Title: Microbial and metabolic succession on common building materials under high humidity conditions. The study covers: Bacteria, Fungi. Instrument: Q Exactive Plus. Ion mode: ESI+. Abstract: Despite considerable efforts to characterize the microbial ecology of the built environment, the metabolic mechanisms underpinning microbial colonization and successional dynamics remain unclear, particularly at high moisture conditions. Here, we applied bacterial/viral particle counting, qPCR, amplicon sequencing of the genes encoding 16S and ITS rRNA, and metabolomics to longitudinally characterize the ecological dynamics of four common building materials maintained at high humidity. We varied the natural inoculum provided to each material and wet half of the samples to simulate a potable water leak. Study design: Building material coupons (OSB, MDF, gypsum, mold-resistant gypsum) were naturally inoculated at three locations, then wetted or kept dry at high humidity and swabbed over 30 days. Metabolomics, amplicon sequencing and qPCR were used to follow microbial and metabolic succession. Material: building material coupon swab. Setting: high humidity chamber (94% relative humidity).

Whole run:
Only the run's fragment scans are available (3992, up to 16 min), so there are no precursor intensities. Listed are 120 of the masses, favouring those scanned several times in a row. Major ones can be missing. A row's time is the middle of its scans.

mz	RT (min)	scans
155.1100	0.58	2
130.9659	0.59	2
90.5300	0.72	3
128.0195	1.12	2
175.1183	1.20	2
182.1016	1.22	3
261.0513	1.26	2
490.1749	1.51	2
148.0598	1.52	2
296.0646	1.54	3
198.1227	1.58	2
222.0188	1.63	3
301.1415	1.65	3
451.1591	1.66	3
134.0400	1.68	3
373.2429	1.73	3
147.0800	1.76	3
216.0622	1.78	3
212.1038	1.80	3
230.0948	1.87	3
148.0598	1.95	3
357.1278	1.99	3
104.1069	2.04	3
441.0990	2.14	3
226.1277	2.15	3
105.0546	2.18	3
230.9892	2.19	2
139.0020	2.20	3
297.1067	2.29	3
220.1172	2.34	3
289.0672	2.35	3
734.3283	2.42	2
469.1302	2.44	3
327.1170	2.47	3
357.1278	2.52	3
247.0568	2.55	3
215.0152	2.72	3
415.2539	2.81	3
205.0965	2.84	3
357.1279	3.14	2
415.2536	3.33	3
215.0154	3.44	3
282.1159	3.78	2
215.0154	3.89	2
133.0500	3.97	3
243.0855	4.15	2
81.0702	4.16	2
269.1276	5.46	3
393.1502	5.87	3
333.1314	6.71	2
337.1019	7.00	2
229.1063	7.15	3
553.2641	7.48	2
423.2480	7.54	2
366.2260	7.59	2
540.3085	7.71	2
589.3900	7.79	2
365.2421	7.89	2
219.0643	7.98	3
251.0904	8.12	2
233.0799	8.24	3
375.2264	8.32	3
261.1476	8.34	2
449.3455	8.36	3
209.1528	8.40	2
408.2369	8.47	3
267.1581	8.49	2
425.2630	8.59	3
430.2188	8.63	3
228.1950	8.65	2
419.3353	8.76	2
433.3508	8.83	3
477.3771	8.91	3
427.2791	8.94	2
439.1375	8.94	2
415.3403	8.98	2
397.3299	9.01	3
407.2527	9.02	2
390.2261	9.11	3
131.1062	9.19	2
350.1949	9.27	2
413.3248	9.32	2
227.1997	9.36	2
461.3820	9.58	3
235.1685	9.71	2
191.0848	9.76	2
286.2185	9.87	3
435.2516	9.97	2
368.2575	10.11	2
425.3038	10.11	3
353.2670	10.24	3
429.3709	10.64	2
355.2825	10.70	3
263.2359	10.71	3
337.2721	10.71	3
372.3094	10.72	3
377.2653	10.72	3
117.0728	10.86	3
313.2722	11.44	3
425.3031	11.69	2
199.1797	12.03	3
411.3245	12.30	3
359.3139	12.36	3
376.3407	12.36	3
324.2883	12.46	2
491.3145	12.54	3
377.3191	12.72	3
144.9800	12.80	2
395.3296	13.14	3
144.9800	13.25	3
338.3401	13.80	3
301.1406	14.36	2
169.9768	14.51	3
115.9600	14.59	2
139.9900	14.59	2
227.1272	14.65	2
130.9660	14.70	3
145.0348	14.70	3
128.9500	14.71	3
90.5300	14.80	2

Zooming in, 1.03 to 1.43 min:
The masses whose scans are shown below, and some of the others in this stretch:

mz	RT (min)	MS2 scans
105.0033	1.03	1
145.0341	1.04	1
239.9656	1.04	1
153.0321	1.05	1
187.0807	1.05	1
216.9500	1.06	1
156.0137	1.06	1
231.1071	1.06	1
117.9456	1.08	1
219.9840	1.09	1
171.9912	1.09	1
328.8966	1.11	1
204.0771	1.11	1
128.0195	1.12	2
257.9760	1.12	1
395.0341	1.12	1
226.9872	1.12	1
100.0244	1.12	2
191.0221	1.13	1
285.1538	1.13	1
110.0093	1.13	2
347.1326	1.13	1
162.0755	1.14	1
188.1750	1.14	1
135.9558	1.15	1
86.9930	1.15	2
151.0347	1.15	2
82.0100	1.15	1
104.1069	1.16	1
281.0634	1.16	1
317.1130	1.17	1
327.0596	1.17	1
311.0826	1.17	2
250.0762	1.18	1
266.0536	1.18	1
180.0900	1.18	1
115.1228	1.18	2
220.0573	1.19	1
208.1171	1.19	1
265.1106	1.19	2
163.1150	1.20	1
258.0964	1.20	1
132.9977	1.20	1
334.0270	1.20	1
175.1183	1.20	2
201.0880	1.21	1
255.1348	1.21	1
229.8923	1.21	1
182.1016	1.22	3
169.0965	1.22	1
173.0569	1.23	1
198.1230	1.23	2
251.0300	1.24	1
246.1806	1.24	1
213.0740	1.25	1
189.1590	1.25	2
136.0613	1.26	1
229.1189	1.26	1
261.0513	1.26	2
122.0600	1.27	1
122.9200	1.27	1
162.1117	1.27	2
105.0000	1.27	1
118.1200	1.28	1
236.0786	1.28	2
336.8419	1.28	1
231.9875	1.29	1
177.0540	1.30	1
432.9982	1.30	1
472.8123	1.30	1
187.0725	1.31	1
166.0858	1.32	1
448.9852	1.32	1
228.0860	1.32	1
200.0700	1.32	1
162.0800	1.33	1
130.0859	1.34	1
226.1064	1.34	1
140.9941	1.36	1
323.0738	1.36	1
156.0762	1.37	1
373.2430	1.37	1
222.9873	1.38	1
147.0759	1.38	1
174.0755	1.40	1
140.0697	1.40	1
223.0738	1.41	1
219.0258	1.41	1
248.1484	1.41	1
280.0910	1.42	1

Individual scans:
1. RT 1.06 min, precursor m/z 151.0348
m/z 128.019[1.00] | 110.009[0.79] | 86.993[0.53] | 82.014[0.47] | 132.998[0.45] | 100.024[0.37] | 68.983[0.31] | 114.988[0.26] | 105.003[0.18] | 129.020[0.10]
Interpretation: Reads as magnesium adduct ion (MgC5H7N2O2+). This scan alone may not settle the call.

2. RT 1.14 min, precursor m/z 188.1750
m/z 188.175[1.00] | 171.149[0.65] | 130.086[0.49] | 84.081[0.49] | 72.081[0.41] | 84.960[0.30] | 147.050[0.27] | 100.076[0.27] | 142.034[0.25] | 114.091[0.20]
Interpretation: C9H22N3O+; most likely C9H21N3O as [M+H]+. No structure assigned.
Peak formulas, by exact mass:
72.081 C4H10N+
84.081 C5H10N+
100.076 C5H10NO+ (C4H12N2 lost)
114.091 C6H12NO+ (C3H10N2 lost)
171.149 C9H19N2O+ (NH3 lost)
188.175 C9H22N3O+ (precursor)
Possible structures for C9H21N3O [M+H]+ (probability):
N1-Acetylspermidine, CC(=O)NCCCNCCCCN 26%
N8-Acetylspermidine, CC(=O)NCCCCNCCCN 22%
none of these 52%

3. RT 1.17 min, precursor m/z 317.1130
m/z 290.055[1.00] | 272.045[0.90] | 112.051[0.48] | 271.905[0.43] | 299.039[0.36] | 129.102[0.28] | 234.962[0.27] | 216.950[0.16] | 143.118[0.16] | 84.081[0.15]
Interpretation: Low-mass fragments fit 143.118 C7H15N2O+, 129.102 C6H13N2O+, 112.051 C4H6N3O+, 84.081 C5H10N+. Possible markers: 84.081 (lysine or pipecolate immonium).

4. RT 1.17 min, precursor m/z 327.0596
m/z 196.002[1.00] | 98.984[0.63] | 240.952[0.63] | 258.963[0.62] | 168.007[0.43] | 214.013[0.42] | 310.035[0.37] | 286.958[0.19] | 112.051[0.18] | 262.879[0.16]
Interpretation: Losses from the precursor: NH3 to 310.035. Low-mass fragments fit 112.051 C4H6N3O+.

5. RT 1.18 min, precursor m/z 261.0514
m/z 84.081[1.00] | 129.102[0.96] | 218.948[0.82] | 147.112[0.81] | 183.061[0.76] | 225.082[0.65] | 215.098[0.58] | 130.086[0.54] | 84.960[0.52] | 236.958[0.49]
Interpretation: Likely inorganic or metal-containing ion. This scan alone may not settle the call.

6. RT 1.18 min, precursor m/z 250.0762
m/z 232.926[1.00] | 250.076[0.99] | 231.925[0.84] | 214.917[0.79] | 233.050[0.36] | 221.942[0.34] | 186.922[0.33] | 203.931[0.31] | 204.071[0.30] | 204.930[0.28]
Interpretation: Losses from the precursor: NH3 to 233.050, CH2O2 to 204.071.

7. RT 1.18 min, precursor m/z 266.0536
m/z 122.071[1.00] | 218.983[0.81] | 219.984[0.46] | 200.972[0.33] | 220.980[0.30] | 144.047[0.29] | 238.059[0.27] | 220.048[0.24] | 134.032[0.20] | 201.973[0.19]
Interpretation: Losses from the precursor: CO to 238.059, CH2O2 to 220.048. Low-mass fragments fit 122.071 C6H8N3+.

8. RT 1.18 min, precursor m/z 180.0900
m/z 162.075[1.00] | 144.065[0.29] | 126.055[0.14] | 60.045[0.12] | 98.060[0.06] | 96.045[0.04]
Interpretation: Low-mass fragments fit 126.055 C6H8NO2+, 60.045 C2H6NO+.

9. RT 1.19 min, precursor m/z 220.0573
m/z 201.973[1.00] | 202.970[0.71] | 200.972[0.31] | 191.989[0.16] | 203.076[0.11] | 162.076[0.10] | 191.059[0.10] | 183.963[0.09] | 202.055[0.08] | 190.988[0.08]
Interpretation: The ion is C6H15KNO5+. Another ion of the same compound would help confirm this.

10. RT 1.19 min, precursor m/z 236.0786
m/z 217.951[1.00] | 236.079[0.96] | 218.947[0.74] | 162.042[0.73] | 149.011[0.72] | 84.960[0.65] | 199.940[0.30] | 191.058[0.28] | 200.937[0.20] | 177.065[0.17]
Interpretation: The ion is C9H15KN3O2+. Another ion of the same compound would help confirm this.

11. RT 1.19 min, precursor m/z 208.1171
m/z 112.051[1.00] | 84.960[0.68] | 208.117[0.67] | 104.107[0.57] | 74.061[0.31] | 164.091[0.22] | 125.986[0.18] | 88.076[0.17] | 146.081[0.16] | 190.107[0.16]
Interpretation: The ion is C8H18NO5+.
Peak formulas, by exact mass:
74.061 C3H8NO+
88.076 C4H10NO+
104.107 C5H14NO+
146.081 C6H12NO3+ (C2H6O2 lost)
164.091 C6H14NO4+ (C2H4O lost)
190.107 C8H16NO4+ (H2O lost)
208.117 C8H18NO5+ (precursor)

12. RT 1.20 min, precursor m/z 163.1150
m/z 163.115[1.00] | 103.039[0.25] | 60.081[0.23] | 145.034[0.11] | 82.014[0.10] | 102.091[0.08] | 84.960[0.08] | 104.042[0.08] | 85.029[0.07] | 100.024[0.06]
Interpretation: The ion is C7H16NO3+. What was isolated is the M+1 isotope of that ion.

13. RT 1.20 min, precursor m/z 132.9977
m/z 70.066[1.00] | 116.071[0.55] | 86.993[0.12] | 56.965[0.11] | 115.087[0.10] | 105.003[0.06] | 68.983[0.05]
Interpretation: Reads as magnesium adduct ion (MgC2H5O5+). This scan alone may not settle the call.

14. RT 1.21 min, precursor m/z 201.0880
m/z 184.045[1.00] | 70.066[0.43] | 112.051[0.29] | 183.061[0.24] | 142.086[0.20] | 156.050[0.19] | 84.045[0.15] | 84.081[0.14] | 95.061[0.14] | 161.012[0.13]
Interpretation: Low-mass fragments fit 95.061 C5H7N2+, 84.081 C5H10N+, 84.045 C4H6NO+, 70.066 C4H8N+. Possible markers: 84.045 (glutamate or glutamine fragment), 70.066 (proline immonium).

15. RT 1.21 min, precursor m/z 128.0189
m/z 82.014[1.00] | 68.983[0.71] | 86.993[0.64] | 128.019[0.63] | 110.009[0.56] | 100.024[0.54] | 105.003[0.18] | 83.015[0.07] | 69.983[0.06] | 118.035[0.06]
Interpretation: Reads as magnesium adduct ion (MgC3H6NO3+).

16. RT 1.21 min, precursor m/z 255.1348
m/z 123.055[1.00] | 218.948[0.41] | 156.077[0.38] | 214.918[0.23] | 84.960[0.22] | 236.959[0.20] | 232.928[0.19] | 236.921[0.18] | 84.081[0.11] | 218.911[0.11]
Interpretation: Low-mass fragments fit 123.055 C6H7N2O+, 84.081 C5H10N+.

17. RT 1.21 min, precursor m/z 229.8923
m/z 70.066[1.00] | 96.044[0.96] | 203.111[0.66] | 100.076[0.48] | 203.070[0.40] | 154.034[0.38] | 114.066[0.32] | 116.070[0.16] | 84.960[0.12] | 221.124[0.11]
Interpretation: Not annotated.

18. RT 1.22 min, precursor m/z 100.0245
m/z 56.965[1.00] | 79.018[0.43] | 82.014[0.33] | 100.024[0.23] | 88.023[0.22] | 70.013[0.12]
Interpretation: Losses from the precursor: H2O to 82.014, CH2O to 70.013.

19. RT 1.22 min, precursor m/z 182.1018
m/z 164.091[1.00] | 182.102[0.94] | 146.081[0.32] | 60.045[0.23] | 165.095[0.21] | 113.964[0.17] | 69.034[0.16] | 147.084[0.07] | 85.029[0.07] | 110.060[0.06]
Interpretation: [M+H]+ of C6H15NO5; best candidate, uncertain: Glucamine, NCC(O)C(O)C(O)C(O)CO. Class: Organooxygen compounds.
Peak formulas, by exact mass:
60.045 C2H6NO+
69.034 C4H5O+
85.029 C4H5O2+
110.060 C6H8NO+
146.081 C6H12NO3+ (2 H2O lost)
164.091 C6H14NO4+ (H2O lost)
182.102 C6H16NO5+ (precursor)
Possible structures for C6H15NO5 [M+H]+ (probability):
Glucamine, NCC(O)C(O)C(O)C(O)CO 59%
2-amino-2-deoxy-mannitol, NC(CO)C(O)C(O)C(O)CO 6%
4-amino-2-(1,2-dihydroxyethoxy)butane-1,3-diol, NCC(O)C(CO)OC(O)CO 3%
none of these 32%

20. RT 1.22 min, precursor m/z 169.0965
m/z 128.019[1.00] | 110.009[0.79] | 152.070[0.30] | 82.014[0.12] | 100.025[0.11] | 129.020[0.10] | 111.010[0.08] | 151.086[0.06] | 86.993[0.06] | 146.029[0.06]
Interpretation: Best ion formula, uncertain: C8H13N2O2+. Much of the strong signal is not assigned to this ion.

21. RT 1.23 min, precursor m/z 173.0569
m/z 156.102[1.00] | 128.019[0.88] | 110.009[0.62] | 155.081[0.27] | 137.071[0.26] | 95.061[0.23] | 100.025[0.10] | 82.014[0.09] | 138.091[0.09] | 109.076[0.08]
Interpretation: Low-mass fragments fit 95.061 C5H7N2+.

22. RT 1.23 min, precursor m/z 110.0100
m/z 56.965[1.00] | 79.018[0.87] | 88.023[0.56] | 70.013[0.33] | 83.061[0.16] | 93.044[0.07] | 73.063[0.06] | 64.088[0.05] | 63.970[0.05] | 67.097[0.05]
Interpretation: Unknown.

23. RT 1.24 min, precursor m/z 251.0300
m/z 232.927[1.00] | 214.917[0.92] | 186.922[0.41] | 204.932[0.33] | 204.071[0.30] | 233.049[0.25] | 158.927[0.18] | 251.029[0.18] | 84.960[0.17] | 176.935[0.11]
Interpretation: Likely inorganic or metal-containing ion.

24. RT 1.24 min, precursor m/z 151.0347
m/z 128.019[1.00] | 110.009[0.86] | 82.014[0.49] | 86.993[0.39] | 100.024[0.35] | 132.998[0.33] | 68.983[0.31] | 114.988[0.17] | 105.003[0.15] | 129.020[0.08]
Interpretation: Reads as magnesium adduct ion (MgC5H7N2O2+). This scan alone may not settle the call.

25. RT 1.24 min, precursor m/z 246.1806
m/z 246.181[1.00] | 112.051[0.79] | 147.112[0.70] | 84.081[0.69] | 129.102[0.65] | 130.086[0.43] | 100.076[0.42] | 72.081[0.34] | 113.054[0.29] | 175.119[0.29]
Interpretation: C11H24N3O3+; most likely C11H23N3O3 as [M+H]+. No structure assigned. Class: Carboxylic acids and derivatives. This scan alone may not settle the call.
Peak formulas, by exact mass:
72.081 C4H10N+
84.081 C5H10N+
100.076 C5H10NO+
112.051 C4H6N3O+
129.102 C6H13N2O+
130.086 C6H12NO2+
147.112 C6H15N2O2+ (C5H9NO lost)
246.181 C11H24N3O3+ (precursor)
Possible structures for C11H23N3O3 [M+H]+ (probability):
Valyllysine, CC(C)C(N)C(=O)NC(CCCCN)C(=O)O 6%
2-amino-6-(5-aminopentanoylamino)hexanoic acid, NCCCCC(=O)NCCCCC(N)C(=O)O 3%
Lysylvaline, CC(C)C(NC(=O)C(N)CCCCN)C(=O)O 3%
none of these 88%

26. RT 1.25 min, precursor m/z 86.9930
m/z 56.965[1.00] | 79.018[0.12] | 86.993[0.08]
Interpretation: Likely inorganic or metal-containing ion.

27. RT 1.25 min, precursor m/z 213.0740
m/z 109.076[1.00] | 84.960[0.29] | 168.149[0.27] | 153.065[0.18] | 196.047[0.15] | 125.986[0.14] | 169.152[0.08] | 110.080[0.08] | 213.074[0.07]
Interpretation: Best ion formula, uncertain: C6H14KN4O2+. Another ion of the same compound would help confirm this.

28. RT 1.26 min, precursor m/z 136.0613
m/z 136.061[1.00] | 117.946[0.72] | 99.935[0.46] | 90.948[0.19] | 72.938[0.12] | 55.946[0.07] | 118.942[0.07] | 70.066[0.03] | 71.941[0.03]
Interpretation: Likely inorganic or metal-containing ion.

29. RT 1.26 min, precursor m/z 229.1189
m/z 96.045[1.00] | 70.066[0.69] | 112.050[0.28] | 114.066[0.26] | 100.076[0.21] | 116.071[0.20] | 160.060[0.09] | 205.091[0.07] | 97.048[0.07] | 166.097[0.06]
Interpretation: Low-mass fragments fit 166.097 C8H12N3O+, 116.071 C5H10NO2+, 100.076 C5H10NO+, 96.045 C5H6NO+, 70.066 C4H8N+. Possible markers: 70.066 (proline immonium).

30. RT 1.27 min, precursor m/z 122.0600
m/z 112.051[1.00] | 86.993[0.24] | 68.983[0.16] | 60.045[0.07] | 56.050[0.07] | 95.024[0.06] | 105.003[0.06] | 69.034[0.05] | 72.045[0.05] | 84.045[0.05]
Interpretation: Best ion formula, uncertain: C7H8NO+. Another ion of the same compound would help confirm this. Much of the strong signal is not assigned to this ion.

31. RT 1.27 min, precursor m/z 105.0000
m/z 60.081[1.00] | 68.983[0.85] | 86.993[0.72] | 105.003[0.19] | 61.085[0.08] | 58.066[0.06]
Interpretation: Unassigned.

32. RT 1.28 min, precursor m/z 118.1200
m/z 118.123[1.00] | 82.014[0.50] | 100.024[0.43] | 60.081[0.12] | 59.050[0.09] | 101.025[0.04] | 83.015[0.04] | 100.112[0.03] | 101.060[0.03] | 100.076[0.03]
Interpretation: C6H16NO+; most likely C6H15NO as [M+H]+. No structure assigned.

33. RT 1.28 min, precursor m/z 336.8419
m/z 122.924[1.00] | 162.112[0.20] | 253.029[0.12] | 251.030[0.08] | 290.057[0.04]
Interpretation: Likely inorganic or metal-containing ion.

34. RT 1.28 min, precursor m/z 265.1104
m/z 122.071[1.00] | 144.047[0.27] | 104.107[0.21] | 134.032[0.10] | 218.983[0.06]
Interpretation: The ion is C12H17N4OS+.
Peak formulas, by exact mass:
122.071 C6H8N3+
144.047 C6H10NOS+

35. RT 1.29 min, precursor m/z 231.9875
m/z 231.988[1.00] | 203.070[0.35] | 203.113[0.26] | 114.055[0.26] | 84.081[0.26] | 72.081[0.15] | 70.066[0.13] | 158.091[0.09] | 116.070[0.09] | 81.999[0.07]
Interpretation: Unknown.

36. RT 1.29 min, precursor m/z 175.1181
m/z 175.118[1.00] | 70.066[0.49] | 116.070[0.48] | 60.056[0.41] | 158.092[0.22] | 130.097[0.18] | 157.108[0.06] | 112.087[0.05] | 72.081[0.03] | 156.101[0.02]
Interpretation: Neutral formula C6H14N4O2 ([M+H]+); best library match Arginine, SMILES N=C(N)NCCCC(N)C(=O)O. A positional isomer or stereoisomer could give the same spectrum.
Peak formulas, by exact mass:
70.066 C4H8N+
72.081 C4H10N+
112.087 C5H10N3+ (CH5NO2 lost)
116.070 C5H10NO2+ (CH5N3 lost)
130.097 C5H12N3O+ (CH3NO lost)
157.108 C6H13N4O+ (H2O lost)
158.092 C6H12N3O2+ (NH3 lost)
175.118 C6H15N4O2+ (precursor)

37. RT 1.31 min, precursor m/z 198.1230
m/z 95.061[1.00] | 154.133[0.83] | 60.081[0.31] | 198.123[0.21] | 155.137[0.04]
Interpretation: Likely Hercynine, C[N+](C)(C)C(Cc1cnc[nH]1)C(=O)[O-] (C9H15N3O2, [M+H]+). Class: Carboxylic acids and derivatives.
Peak formulas, by exact mass:
60.081 C3H10N+ protonated trimethylamine
95.061 C5H7N2+
154.133 C8H16N3+ (CO2 lost)
198.123 C9H16N3O2+ (precursor)
Possible structures for C9H15N3O2 [M+H]+ (probability):
Hercynine, C[N+](C)(C)C(Cc1cnc[nH]1)C(=O)[O-] 70%
none of these 30%

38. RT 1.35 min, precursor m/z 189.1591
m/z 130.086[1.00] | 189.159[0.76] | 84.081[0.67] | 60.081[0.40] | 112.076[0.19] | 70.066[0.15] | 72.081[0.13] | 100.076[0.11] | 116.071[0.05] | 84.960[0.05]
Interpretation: Formula C9H20N2O2, ion [M+H]+. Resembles Nepsilon,nepsilon,nepsilon-trimethyllysine (C[N+](C)(C)CCCCC(N)C(=O)[O-]) but not peak for peak; possibly an isomer. Compound class: Organic acids and derivatives > Carboxylic acids and derivatives.
Peak formulas, by exact mass:
60.081 C3H10N+
84.081 C5H10N+
130.086 C6H12NO2+ (C3H9N lost)
189.159 C9H21N2O2+ (precursor)

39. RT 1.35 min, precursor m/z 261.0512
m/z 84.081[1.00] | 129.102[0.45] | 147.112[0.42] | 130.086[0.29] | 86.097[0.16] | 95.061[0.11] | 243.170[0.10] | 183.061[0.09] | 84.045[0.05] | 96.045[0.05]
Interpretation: Low-mass fragments fit 96.045 C5H6NO+.

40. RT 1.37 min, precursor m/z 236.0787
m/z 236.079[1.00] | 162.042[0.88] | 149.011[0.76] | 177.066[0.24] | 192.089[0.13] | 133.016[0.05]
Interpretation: Elutes with scan 37, and together they fit one molecule, C9H15N3O2, as [M+H]+ there and [M+K]+ here. [M+K]+ of C9H15N3O2; best candidate, uncertain: Hercynine, C[N+](C)(C)C(Cc1cnc[nH]1)C(=O)[O-]. Another ion of the same compound would help confirm this.
Peak formulas, by exact mass:
133.016 C5H6KN2+
149.011 C5H6KN2O+ (C4H9NO lost)
162.042 C6H9KN3+ (C3H6O2 lost)
192.089 C8H15KN3+ (CO2 lost)
236.079 C9H15KN3O2+ (precursor)

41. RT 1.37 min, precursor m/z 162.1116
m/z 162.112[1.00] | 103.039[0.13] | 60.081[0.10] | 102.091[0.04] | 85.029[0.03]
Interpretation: The ion is C7H16NO3+.
Peak formulas, by exact mass:
60.081 C3H10N+
85.029 C4H5O2+
102.091 C5H12NO+ (C2H4O2 lost)
103.039 C4H7O3+ (C3H9N lost)
162.112 C7H16NO3+ (precursor)

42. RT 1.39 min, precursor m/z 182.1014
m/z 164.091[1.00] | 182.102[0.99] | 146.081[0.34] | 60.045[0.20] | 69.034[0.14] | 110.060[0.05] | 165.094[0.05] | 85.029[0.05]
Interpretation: The ion is C6H16NO5+.
Peak formulas, by exact mass:
60.045 C2H6NO+
69.034 C4H5O+
85.029 C4H5O2+
110.060 C6H8NO+
146.081 C6H12NO3+ (2 H2O lost)
164.091 C6H14NO4+ (H2O lost)
182.102 C6H16NO5+ (precursor)

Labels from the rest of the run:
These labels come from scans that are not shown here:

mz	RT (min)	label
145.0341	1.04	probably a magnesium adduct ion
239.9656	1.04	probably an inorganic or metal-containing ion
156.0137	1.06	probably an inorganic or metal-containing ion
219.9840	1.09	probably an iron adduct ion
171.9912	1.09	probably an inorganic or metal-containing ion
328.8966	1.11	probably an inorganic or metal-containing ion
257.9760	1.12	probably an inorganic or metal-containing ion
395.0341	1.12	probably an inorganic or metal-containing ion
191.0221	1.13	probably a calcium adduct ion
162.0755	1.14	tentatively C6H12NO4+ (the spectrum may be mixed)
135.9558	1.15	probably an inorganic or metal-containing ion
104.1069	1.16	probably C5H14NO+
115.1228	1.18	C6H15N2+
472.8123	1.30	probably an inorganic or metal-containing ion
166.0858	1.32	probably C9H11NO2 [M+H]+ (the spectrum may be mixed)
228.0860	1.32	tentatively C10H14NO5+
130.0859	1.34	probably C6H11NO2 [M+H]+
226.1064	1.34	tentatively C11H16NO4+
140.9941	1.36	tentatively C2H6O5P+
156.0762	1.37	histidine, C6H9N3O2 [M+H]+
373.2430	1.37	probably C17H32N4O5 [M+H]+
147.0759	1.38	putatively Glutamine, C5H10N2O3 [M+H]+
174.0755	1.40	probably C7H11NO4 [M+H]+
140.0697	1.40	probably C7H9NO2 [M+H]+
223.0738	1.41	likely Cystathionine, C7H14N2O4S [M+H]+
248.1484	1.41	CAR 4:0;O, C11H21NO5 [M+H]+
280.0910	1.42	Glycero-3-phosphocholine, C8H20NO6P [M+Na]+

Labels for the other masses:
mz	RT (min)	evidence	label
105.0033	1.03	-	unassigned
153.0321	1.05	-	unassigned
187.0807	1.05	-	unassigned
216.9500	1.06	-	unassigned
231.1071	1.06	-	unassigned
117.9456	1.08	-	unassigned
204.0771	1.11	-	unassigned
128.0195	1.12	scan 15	probably a magnesium adduct ion
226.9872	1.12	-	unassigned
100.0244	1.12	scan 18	unassigned
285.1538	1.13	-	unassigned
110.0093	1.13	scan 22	unassigned
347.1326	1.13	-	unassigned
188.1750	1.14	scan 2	probably C9H21N3O [M+H]+
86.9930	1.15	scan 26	probably an inorganic or metal-containing ion
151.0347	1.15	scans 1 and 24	probably a magnesium adduct ion
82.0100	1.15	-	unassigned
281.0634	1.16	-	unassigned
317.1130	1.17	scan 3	unassigned
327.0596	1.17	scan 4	unassigned
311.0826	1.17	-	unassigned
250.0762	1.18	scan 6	unassigned
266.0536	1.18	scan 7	unassigned
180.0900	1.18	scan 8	unassigned
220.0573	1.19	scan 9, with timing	probably [M+K]+ of the molecule that gives 182.1016 (tentatively Glucamine)
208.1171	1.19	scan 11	C8H18NO5+
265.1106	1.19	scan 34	C12H17N4OS+
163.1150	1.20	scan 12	perhaps an isotope peak of C7H16NO3+
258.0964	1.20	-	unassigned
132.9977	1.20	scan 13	probably a magnesium adduct ion
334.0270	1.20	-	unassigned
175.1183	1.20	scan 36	putatively Arginine, C6H14N4O2 [M+H]+
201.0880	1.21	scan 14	unassigned
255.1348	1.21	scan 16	unassigned
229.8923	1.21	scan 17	unassigned
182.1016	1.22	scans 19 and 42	tentatively Glucamine, C6H15NO5 [M+H]+
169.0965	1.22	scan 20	tentatively C8H13N2O2+ (the spectrum may be mixed)
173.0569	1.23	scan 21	unassigned
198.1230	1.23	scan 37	likely Hercynine, C9H15N3O2 [M+H]+
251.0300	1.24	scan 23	probably an inorganic or metal-containing ion
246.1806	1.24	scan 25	probably C11H23N3O3 [M+H]+
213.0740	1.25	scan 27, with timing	probably [M+K]+ of the molecule that gives 175.1183 (putatively Arginine)
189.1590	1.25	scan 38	tentatively Nepsilon,nepsilon,nepsilon-trimethyllysine or an isomer, C9H20N2O2 [M+H]+
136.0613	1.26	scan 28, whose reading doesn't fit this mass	unassigned
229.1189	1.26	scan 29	unassigned
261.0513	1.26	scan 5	probably an inorganic or metal-containing ion
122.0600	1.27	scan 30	tentatively C7H8NO+ (the spectrum may be mixed)
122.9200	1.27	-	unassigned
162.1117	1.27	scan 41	C7H16NO3+
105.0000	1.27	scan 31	unassigned
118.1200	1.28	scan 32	probably C6H15NO [M+H]+
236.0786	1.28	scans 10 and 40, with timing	probably [M+K]+ of the molecule that gives 198.1230 (likely Hercynine)
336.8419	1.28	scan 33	probably an inorganic or metal-containing ion
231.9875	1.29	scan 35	unassigned
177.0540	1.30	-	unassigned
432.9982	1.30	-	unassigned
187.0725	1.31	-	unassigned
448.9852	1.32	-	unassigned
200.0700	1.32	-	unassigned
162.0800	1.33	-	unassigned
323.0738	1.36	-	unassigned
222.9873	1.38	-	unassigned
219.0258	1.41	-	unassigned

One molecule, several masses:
- At 1.20 min, 2 masses probably come from one molecule, putatively Arginine (C6H14N4O2): 175.1183 [M+H]+ and 213.0740 [M+K]+.
- At 1.22 min, 2 masses probably come from one molecule, tentatively Glucamine (C6H15NO5): 182.1016 [M+H]+ and 220.0573 [M+K]+.
- At 1.23 min, 2 masses probably come from one molecule, likely Hercynine (C9H15N3O2): 198.1230 [M+H]+ and 236.0786 [M+K]+.